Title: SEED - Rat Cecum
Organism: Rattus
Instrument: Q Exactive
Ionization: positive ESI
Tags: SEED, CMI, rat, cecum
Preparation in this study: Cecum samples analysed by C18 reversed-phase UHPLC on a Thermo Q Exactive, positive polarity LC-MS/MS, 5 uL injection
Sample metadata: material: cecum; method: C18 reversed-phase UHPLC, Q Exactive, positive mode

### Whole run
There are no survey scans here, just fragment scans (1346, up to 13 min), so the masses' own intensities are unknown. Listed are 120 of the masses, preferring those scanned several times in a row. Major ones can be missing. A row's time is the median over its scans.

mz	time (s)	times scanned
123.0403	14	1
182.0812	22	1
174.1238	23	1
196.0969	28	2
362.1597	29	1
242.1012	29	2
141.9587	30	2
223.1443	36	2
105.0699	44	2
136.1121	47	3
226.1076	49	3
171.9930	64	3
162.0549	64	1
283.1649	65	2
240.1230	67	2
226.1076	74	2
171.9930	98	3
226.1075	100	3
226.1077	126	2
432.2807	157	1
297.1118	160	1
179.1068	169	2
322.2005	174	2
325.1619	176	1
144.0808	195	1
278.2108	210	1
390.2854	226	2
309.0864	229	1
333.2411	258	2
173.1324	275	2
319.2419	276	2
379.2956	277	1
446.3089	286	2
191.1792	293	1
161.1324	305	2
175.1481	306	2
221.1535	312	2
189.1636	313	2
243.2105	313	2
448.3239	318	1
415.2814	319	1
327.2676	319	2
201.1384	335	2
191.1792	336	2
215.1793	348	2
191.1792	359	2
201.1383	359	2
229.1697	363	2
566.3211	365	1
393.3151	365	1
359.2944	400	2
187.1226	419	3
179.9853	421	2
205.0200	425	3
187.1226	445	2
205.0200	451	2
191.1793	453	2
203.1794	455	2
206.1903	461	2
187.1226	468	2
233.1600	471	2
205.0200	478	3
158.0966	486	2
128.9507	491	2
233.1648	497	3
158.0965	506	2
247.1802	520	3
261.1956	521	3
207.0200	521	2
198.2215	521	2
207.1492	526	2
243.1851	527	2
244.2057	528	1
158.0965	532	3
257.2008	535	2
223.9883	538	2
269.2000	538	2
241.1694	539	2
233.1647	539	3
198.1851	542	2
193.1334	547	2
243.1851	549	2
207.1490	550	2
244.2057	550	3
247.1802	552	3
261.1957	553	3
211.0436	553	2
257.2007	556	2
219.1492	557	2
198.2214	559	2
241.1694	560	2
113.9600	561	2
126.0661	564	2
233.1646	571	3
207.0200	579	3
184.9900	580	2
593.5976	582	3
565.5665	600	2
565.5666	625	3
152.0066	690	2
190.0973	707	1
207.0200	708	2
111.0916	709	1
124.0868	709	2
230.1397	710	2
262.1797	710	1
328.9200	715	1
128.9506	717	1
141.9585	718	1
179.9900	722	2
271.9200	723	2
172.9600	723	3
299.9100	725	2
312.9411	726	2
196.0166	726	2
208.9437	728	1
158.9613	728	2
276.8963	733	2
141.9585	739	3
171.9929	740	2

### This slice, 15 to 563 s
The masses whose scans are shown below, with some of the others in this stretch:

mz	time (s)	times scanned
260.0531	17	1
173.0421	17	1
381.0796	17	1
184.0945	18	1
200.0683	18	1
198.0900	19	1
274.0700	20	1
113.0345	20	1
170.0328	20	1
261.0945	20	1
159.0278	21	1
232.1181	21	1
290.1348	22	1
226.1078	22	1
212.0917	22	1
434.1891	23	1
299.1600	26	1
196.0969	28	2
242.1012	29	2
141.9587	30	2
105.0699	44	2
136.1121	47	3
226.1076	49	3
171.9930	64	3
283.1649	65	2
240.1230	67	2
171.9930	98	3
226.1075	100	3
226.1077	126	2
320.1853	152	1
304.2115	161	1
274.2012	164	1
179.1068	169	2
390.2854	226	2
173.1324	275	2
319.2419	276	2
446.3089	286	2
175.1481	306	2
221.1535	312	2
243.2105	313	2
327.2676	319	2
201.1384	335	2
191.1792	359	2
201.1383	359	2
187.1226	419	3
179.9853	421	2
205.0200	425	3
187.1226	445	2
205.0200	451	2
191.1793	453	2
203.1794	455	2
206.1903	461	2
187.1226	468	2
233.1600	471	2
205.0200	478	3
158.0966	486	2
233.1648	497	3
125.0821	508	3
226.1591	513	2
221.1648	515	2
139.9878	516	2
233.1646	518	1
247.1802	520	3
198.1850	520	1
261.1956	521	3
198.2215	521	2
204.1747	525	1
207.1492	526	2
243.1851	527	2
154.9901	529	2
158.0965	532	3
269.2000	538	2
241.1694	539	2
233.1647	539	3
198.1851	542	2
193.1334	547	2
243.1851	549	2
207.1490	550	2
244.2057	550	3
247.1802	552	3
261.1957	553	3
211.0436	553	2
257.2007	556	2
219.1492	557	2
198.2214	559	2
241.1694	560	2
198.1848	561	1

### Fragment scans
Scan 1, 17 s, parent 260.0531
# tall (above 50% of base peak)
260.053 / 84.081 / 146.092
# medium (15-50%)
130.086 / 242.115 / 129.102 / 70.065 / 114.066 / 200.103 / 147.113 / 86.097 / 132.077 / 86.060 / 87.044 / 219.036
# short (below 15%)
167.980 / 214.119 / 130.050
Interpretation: Ion formula probably C11H11NNaO5+. This ion alone may not settle the call.

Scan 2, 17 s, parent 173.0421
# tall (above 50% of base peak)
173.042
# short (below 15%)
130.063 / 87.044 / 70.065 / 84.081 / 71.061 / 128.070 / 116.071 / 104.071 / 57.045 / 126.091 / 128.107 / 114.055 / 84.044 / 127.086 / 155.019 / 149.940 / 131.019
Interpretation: Small ions: 87.044 C4H7O2+, 57.045 C2H5N2+.

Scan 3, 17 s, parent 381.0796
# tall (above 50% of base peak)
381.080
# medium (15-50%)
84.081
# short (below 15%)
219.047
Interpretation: Likely inorganic or metal-containing ion. This scan alone may not settle the call. (p = 0.78)

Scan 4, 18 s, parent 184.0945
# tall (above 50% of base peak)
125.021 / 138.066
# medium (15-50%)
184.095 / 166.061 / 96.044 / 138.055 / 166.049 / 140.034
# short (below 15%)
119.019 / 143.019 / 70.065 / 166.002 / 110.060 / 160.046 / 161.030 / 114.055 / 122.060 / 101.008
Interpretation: [M+Na]+ of C7H15NO3; best candidate, uncertain: Carnitine, C[N+](C)(C)CC(O)CC(=O)O.

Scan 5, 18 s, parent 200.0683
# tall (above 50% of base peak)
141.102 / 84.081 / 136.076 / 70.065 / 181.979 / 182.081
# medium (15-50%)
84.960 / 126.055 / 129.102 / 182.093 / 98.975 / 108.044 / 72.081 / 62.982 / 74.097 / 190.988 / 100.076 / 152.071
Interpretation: Elutes with scan 4, and the two masses fit one molecule, C7H15NO3, as [M+Na]+ there and [M+K]+ here. That would make the ion C7H15KNO3+.

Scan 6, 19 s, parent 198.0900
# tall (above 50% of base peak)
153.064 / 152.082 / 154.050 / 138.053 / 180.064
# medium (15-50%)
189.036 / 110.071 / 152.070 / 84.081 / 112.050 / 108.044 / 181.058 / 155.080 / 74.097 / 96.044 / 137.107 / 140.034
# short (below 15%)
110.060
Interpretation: C8H12N3O3+; most likely C8H11N3O3 as [M+H]+. No structure assigned.

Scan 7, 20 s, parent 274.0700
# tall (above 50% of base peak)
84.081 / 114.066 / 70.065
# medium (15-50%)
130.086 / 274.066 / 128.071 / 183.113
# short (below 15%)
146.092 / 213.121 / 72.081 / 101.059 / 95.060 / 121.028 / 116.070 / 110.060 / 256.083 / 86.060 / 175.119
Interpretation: Small ions: 146.092 C5H12N3O2+, 130.086 C6H12NO2+, 128.071 C6H10NO2+, 116.070 C5H10NO2+, 114.066 C4H8N3O+, 110.060 C6H8NO+, 101.059 C5H9O2+, 95.060 C5H7N2+, 86.060 C4H8NO+, 84.081 C5H10N+, 72.081 C4H10N+, 70.065 C4H8N+. Commonly read as 84.081 (lysine or pipecolate immonium), 70.065 (proline immonium), though other structures fit.

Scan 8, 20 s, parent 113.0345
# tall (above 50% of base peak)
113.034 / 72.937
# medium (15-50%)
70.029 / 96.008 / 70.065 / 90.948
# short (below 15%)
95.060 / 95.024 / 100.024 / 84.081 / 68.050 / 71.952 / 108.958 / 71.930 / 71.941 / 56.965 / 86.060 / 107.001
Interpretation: Likely Uracil, O=c1cc[nH]c(=O)[nH]1 (C4H4N2O2, [M+H]+).

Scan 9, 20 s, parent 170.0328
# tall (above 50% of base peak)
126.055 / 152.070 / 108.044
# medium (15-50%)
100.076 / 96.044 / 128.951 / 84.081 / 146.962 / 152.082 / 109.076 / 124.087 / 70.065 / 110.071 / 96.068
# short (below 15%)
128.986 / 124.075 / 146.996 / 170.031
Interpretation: Likely inorganic or metal-containing ion. This scan alone may not settle the call. (p = 0.78)

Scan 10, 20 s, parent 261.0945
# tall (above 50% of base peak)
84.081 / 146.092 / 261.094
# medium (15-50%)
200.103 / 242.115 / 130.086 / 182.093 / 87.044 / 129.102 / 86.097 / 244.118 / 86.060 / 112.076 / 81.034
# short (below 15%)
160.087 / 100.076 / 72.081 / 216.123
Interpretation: Small ions: 160.087 C9H10N3+, 146.092 C5H12N3O2+, 130.086 C6H12NO2+, 129.102 C6H13N2O+, 112.076 C6H10NO+, 100.076 C5H10NO+, 87.044 C4H7O2+, 86.097 C5H12N+, 86.060 C4H8NO+, 84.081 C5H10N+, 81.034 C5H5O+, 72.081 C4H10N+. Commonly read as 86.097 (leucine or isoleucine immonium), 84.081 (lysine or pipecolate immonium), though other structures fit.

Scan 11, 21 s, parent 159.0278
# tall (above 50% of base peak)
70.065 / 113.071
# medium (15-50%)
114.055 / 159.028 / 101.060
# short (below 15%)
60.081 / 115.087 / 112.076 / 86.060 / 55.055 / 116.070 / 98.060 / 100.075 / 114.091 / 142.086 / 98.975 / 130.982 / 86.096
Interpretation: Ion formula probably C5H4N4NaO+. Possibly formed in the source. Some main peaks are unassigned, so the spectrum may be mixed.

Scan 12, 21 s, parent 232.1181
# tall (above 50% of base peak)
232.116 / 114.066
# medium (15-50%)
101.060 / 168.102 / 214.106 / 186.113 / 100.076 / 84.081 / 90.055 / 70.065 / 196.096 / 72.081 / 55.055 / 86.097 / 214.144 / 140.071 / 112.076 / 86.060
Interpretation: Mass differences fit CH2O2 to 186.113, CH2O2 + H2O to 168.102, C5H8O4 to 100.076, C6H10O5 to 70.065. Small ions: 140.071 C7H10NO2+, 114.066 C4H8N3O+, 112.076 C6H10NO+, 101.060 C5H9O2+, 100.076 C5H10NO+, 90.055 C3H8NO2+, 86.097 C5H12N+, 86.060 C4H8NO+, 84.081 C5H10N+, 72.081 C4H10N+, 70.065 C4H8N+, 55.055 C4H7+. Commonly read as 86.097 (leucine or isoleucine immonium), 84.081 (lysine or pipecolate immonium), 70.065 (proline immonium), though other structures fit.

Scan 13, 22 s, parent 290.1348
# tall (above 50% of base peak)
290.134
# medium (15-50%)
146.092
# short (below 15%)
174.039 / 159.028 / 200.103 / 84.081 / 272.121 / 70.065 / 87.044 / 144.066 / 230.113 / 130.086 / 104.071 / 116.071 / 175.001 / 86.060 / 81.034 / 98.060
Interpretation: Ion formula probably C11H20N3O6+. This scan alone may not settle the call. (p = 0.87).
Peak formulas, by exact mass:
  70.065: C4H8N+
  81.034: C5H5O+
  84.081: C5H10N+
  86.060: C4H8NO+
  87.044: C4H7O2+
  98.060: C5H8NO+ (loss of C6H12N2O5)
  104.071: C4H10NO2+ (loss of C7H10N2O4)
  116.071: C5H10NO2+ (loss of C6H10N2O4)
  130.086: C6H12NO2+ (loss of C5H8N2O4)
  144.066: C6H10NO3+ (loss of C5H10N2O3)
  146.092: C5H12N3O2+ (loss of C6H8O4)
  159.028: C6H7O5+ (loss of C5H13N3O)
  200.103: C8H14N3O3+ (loss of C3H6O3)
  230.113: C9H16N3O4+ (loss of C2H4O2)
  290.134: precursor

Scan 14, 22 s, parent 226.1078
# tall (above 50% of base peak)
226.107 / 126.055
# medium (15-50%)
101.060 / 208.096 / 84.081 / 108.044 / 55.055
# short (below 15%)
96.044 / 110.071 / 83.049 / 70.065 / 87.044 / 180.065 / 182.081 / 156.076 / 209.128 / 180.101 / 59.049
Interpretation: C11H16NO4+; most likely C11H15NO4 as [M+H]+. No structure assigned. (p = 0.82).
Peak formulas, by exact mass:
  55.055: C4H7+ (loss of C7H9NO4)
  59.049: C3H7O+ (loss of C8H9NO3)
  70.065: C4H8N+ (loss of C7H8O4)
  83.049: C5H7O+ (loss of C6H9NO3)
  84.081: C5H10N+ (loss of C6H6O4)
  87.044: C4H7O2+ (loss of C7H9NO2)
  96.044: C5H6NO+ (loss of C6H10O3)
  101.060: C5H9O2+ (loss of C6H7NO2)
  108.044: C6H6NO+ (loss of C5H10O3)
  126.055: C6H8NO2+ (loss of C5H8O2)
  180.065: C9H10NO3+ (loss of C2H6O)
  180.101: C10H14NO2+ (loss of CH2O2)
  182.081: C9H12NO3+ (loss of C2H4O)
  208.096: C11H14NO3+ (loss of H2O)
  226.107: precursor

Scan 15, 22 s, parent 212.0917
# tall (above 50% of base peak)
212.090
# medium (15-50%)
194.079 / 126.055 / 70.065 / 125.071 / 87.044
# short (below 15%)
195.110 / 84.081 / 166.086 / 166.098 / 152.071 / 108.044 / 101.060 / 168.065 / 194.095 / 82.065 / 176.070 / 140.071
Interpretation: Mass differences fit 2 H2O to 176.070, CH2O2 to 166.086, C2H4O2 to 152.071. Small ions: 152.071 C8H10NO2+, 140.071 C7H10NO2+, 126.055 C6H8NO2+, 108.044 C6H6NO+, 101.060 C5H9O2+, 87.044 C4H7O2+, 84.081 C5H10N+, 82.065 C5H8N+, 70.065 C4H8N+. Commonly read as 84.081 (lysine or pipecolate immonium), 70.065 (proline immonium), though other structures fit.

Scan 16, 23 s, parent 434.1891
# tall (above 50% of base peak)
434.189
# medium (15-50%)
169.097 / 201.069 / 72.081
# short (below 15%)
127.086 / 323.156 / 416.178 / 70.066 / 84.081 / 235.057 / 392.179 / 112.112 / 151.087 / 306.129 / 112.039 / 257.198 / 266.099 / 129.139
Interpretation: C17H32N5O4S2+; most likely C17H31N5O4S2 as [M+H]+. No structure assigned. (p = 0.87).
Peak formulas, by exact mass:
  70.066: C4H8N+
  72.081: C4H10N+
  84.081: C5H10N+
  112.039: C5H6NO2+
  112.112: C7H14N+
  127.086: C6H11N2O+
  129.139: C7H17N2+
  151.087: C8H11N2O+
  169.097: C8H13N2O2+
  257.198: C12H25N4O2+ (loss of C5H7NO2S2)
  266.099: C9H20N3O2S2+ (loss of C8H12N2O2)
  323.156: C12H27N4O2S2+ (loss of C5H5NO2)
  392.179: C15H30N5O3S2+ (loss of C2H2O)
  416.178: C17H30N5O3S2+ (loss of H2O)
  434.189: precursor

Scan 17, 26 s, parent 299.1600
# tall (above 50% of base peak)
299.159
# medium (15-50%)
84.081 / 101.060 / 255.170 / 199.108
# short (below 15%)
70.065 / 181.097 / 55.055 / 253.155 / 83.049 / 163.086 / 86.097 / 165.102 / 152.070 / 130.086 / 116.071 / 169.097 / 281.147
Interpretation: Ion formula probably C14H23N2O5+. (p = 0.84).
Peak formulas, by exact mass:
  55.055: C4H7+
  70.065: C4H8N+
  83.049: C5H7O+
  84.081: C5H10N+
  86.097: C5H12N+
  101.060: C5H9O2+ (loss of C9H14N2O3)
  116.071: C5H10NO2+ (loss of C9H13NO3)
  130.086: C6H12NO2+ (loss of C8H11NO3)
  152.070: C8H10NO2+ (loss of C6H13NO3)
  163.086: C9H11N2O+ (loss of C5H12O4)
  165.102: C9H13N2O+ (loss of C5H10O4)
  169.097: C8H13N2O2+ (loss of C6H10O3)
  181.097: C9H13N2O2+ (loss of C5H10O3)
  199.108: C9H15N2O3+ (loss of C5H8O2)
  253.155: C13H21N2O3+ (loss of CH2O2)
  255.170: C13H23N2O3+ (loss of CO2)
  299.159: precursor

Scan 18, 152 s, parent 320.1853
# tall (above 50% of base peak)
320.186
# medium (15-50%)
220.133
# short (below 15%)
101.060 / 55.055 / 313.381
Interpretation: The ion is C18H26NO4+. (p = 0.98).
Peak formulas, by exact mass:
  55.055: C4H7+
  101.060: C5H9O2+
  220.133: C13H18NO2+ (loss of C5H8O2)
  320.186: precursor

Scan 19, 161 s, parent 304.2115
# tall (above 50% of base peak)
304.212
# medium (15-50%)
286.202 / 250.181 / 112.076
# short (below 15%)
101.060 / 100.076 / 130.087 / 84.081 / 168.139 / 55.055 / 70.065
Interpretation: C15H30NO5+; most likely C15H29NO5 as [M+H]+. No structure assigned. (p = 0.97).
Peak formulas, by exact mass:
  55.055: C4H7+
  70.065: C4H8N+
  84.081: C5H10N+
  100.076: C5H10NO+
  101.060: C5H9O2+
  112.076: C6H10NO+ (loss of C9H20O4)
  130.087: C6H12NO2+ (loss of C9H18O3)
  168.139: C10H18NO+ (loss of C5H12O4)
  250.181: C15H24NO2+ (loss of 3 H2O)
  286.202: C15H28NO4+ (loss of H2O)
  304.212: precursor

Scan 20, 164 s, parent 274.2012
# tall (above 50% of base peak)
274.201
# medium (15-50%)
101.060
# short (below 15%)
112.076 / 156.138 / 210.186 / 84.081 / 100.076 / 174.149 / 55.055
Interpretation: C14H28NO4+; most likely C14H27NO4 as [M+H]+. No structure assigned. (p = 0.97).
Chance of each structure for C14H27NO4 [M+H]+:
  O=C(O)CCCCCCCCNCCCCC(=O)O (in silico) (16%)
  something else (84%)
Peak formulas, by exact mass:
  55.055: C4H7+
  84.081: C5H10N+ (loss of C9H18O4)
  100.076: C5H10NO+ (loss of C9H18O3)
  101.060: C5H9O2+ (loss of C9H19NO2)
  112.076: C6H10NO+ (loss of C8H18O3)
  156.138: C9H18NO+ (loss of C5H10O3)
  174.149: C9H20NO2+ (loss of C5H8O2)
  210.186: C13H24NO+ (loss of CH2O2 + H2O)
  274.201: precursor

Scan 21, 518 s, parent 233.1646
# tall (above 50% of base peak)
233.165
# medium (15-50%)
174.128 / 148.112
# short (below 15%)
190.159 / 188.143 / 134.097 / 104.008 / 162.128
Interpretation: C14H21N2O+; most likely C14H20N2O as [M+H]+. No structure assigned. (p = 0.79).
Peak formulas, by exact mass:
  134.097: C9H12N+ (loss of C5H9NO)
  148.112: C10H14N+ (loss of C4H7NO)
  162.128: C11H16N+ (loss of C3H5NO)
  174.128: C12H16N+ (loss of C2H5NO)
  188.143: C13H18N+ (loss of CH3NO)
  190.159: C13H20N+ (loss of HNCO)
  233.165: precursor

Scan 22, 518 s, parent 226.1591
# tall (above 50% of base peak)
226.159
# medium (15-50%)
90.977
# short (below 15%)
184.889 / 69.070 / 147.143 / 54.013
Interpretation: Ion formula probably C16H20N+. This scan alone may not settle the call.

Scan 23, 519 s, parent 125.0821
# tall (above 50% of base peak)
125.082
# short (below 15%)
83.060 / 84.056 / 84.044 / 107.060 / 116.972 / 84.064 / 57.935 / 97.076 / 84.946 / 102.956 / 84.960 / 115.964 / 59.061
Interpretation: Ion formula probably C5H9N4+.

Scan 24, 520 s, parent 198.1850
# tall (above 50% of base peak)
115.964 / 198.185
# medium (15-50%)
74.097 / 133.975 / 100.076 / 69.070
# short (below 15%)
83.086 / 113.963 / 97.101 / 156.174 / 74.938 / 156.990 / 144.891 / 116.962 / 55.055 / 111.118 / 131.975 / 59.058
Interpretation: C12H24NO+; most likely C12H23NO as [M+H]+. No structure assigned.

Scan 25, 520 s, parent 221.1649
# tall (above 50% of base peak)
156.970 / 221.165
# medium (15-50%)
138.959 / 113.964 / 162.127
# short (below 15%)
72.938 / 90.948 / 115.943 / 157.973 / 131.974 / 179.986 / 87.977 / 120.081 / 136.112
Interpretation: Likely inorganic or metal-containing ion. (p = 0.80)

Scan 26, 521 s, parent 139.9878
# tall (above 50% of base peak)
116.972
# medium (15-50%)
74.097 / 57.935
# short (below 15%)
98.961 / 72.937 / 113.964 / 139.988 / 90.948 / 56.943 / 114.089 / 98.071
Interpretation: Likely inorganic or metal-containing ion. (p = 0.80)

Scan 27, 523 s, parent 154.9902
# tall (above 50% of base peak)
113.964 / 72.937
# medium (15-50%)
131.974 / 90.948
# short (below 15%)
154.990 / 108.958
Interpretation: Likely inorganic or metal-containing ion. (p = 0.80)

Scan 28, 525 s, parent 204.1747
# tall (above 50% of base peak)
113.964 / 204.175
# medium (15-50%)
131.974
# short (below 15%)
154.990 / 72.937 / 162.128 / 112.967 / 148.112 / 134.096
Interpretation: Ion formula probably C14H22N+. This spectrum alone may not be enough to confirm it. Some main peaks are unassigned, so the spectrum may be mixed.

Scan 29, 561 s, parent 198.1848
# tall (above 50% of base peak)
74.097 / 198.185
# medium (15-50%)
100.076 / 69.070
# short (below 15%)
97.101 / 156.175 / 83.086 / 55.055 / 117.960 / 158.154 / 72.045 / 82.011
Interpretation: C12H24NO+; most likely C12H23NO as [M+H]+. No structure assigned. (p = 0.73).
Peak formulas, by exact mass:
  55.055: C4H7+ (loss of C8H17NO)
  69.070: C5H9+ (loss of C7H15NO)
  72.045: C3H6NO+ (loss of C9H18)
  74.097: C4H12N+ (loss of C8H12O)
  83.086: C6H11+ (loss of C6H13NO)
  97.101: C7H13+ (loss of C5H11NO)
  100.076: C5H10NO+ (loss of C7H14)
  156.175: C10H22N+ (loss of C2H2O)
  158.154: C9H20NO+ (loss of C3H4)
  198.185: precursor

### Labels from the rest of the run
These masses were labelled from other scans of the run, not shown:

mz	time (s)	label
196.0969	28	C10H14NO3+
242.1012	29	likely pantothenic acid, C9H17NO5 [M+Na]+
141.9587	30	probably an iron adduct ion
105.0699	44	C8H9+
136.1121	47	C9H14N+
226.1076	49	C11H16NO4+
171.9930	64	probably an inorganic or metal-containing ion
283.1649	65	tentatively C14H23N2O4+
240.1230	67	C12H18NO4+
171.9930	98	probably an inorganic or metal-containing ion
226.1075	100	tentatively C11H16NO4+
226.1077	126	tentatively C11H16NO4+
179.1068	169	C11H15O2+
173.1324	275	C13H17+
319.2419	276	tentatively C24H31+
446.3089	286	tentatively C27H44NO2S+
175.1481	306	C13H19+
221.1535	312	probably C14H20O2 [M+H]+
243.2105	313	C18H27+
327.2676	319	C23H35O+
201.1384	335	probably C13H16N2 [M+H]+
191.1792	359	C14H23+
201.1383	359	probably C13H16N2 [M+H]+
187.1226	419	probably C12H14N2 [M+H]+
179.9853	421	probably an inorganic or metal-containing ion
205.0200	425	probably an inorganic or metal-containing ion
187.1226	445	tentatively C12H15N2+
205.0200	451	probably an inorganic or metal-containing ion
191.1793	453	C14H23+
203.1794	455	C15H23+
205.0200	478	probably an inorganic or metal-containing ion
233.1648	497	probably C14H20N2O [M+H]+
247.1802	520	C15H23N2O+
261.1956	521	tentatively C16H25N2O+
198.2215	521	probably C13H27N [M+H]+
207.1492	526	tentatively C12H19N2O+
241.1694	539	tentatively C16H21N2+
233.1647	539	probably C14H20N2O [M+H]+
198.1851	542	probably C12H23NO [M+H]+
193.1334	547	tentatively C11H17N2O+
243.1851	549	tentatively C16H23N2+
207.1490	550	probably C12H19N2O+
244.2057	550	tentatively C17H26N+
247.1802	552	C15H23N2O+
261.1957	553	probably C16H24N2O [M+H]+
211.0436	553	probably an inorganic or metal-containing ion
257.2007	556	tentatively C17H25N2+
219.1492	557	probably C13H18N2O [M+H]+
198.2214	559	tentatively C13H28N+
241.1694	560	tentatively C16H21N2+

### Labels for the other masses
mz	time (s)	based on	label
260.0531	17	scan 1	tentatively C11H11NNaO5+
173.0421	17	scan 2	unknown
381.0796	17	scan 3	probably an inorganic or metal-containing ion
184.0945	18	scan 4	tentatively Carnitine, C7H15NO3 [M+Na]+
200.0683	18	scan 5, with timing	probably [M+K]+ of the molecule that gives 184.0945 (tentatively Carnitine)
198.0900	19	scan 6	probably C8H11N3O3 [M+H]+
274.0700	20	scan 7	unknown
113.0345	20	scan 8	likely Uracil, C4H4N2O2 [M+H]+
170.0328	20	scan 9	probably an inorganic or metal-containing ion
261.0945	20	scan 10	unknown
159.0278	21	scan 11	tentatively C5H4N4NaO+ (the spectrum may be mixed)
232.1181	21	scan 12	unknown
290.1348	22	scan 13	tentatively C11H20N3O6+
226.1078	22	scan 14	probably C11H15NO4 [M+H]+
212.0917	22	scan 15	unknown
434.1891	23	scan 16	probably C17H31N5O4S2 [M+H]+
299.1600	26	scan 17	tentatively C14H23N2O5+
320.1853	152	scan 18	C18H26NO4+
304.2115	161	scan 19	probably C15H29NO5 [M+H]+
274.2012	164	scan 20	probably C14H27NO4 [M+H]+
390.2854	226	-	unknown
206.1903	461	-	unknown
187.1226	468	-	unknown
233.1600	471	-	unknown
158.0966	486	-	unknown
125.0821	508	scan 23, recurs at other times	tentatively C5H9N4+ (perhaps background, or a peak's tail)
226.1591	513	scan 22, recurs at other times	tentatively C16H20N+ (perhaps background, or a peak's tail)
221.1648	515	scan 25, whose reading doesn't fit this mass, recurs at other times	unknown (perhaps background, or a peak's tail)
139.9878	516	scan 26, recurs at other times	probably an inorganic or metal-containing ion (perhaps background, or a peak's tail)
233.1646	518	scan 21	probably C14H20N2O [M+H]+
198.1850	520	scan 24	probably C12H23NO [M+H]+
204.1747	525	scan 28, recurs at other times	tentatively C14H22N+ (the spectrum may be mixed) (perhaps background, or a peak's tail)
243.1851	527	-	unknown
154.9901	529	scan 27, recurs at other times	probably an inorganic or metal-containing ion (perhaps background, or a peak's tail)
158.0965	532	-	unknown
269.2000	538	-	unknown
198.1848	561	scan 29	probably C12H23NO [M+H]+

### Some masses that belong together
- At 18 s, 2 masses probably come from one molecule, tentatively Carnitine (C7H15NO3): 184.0945 [M+Na]+ and 200.0683 [M+K]+.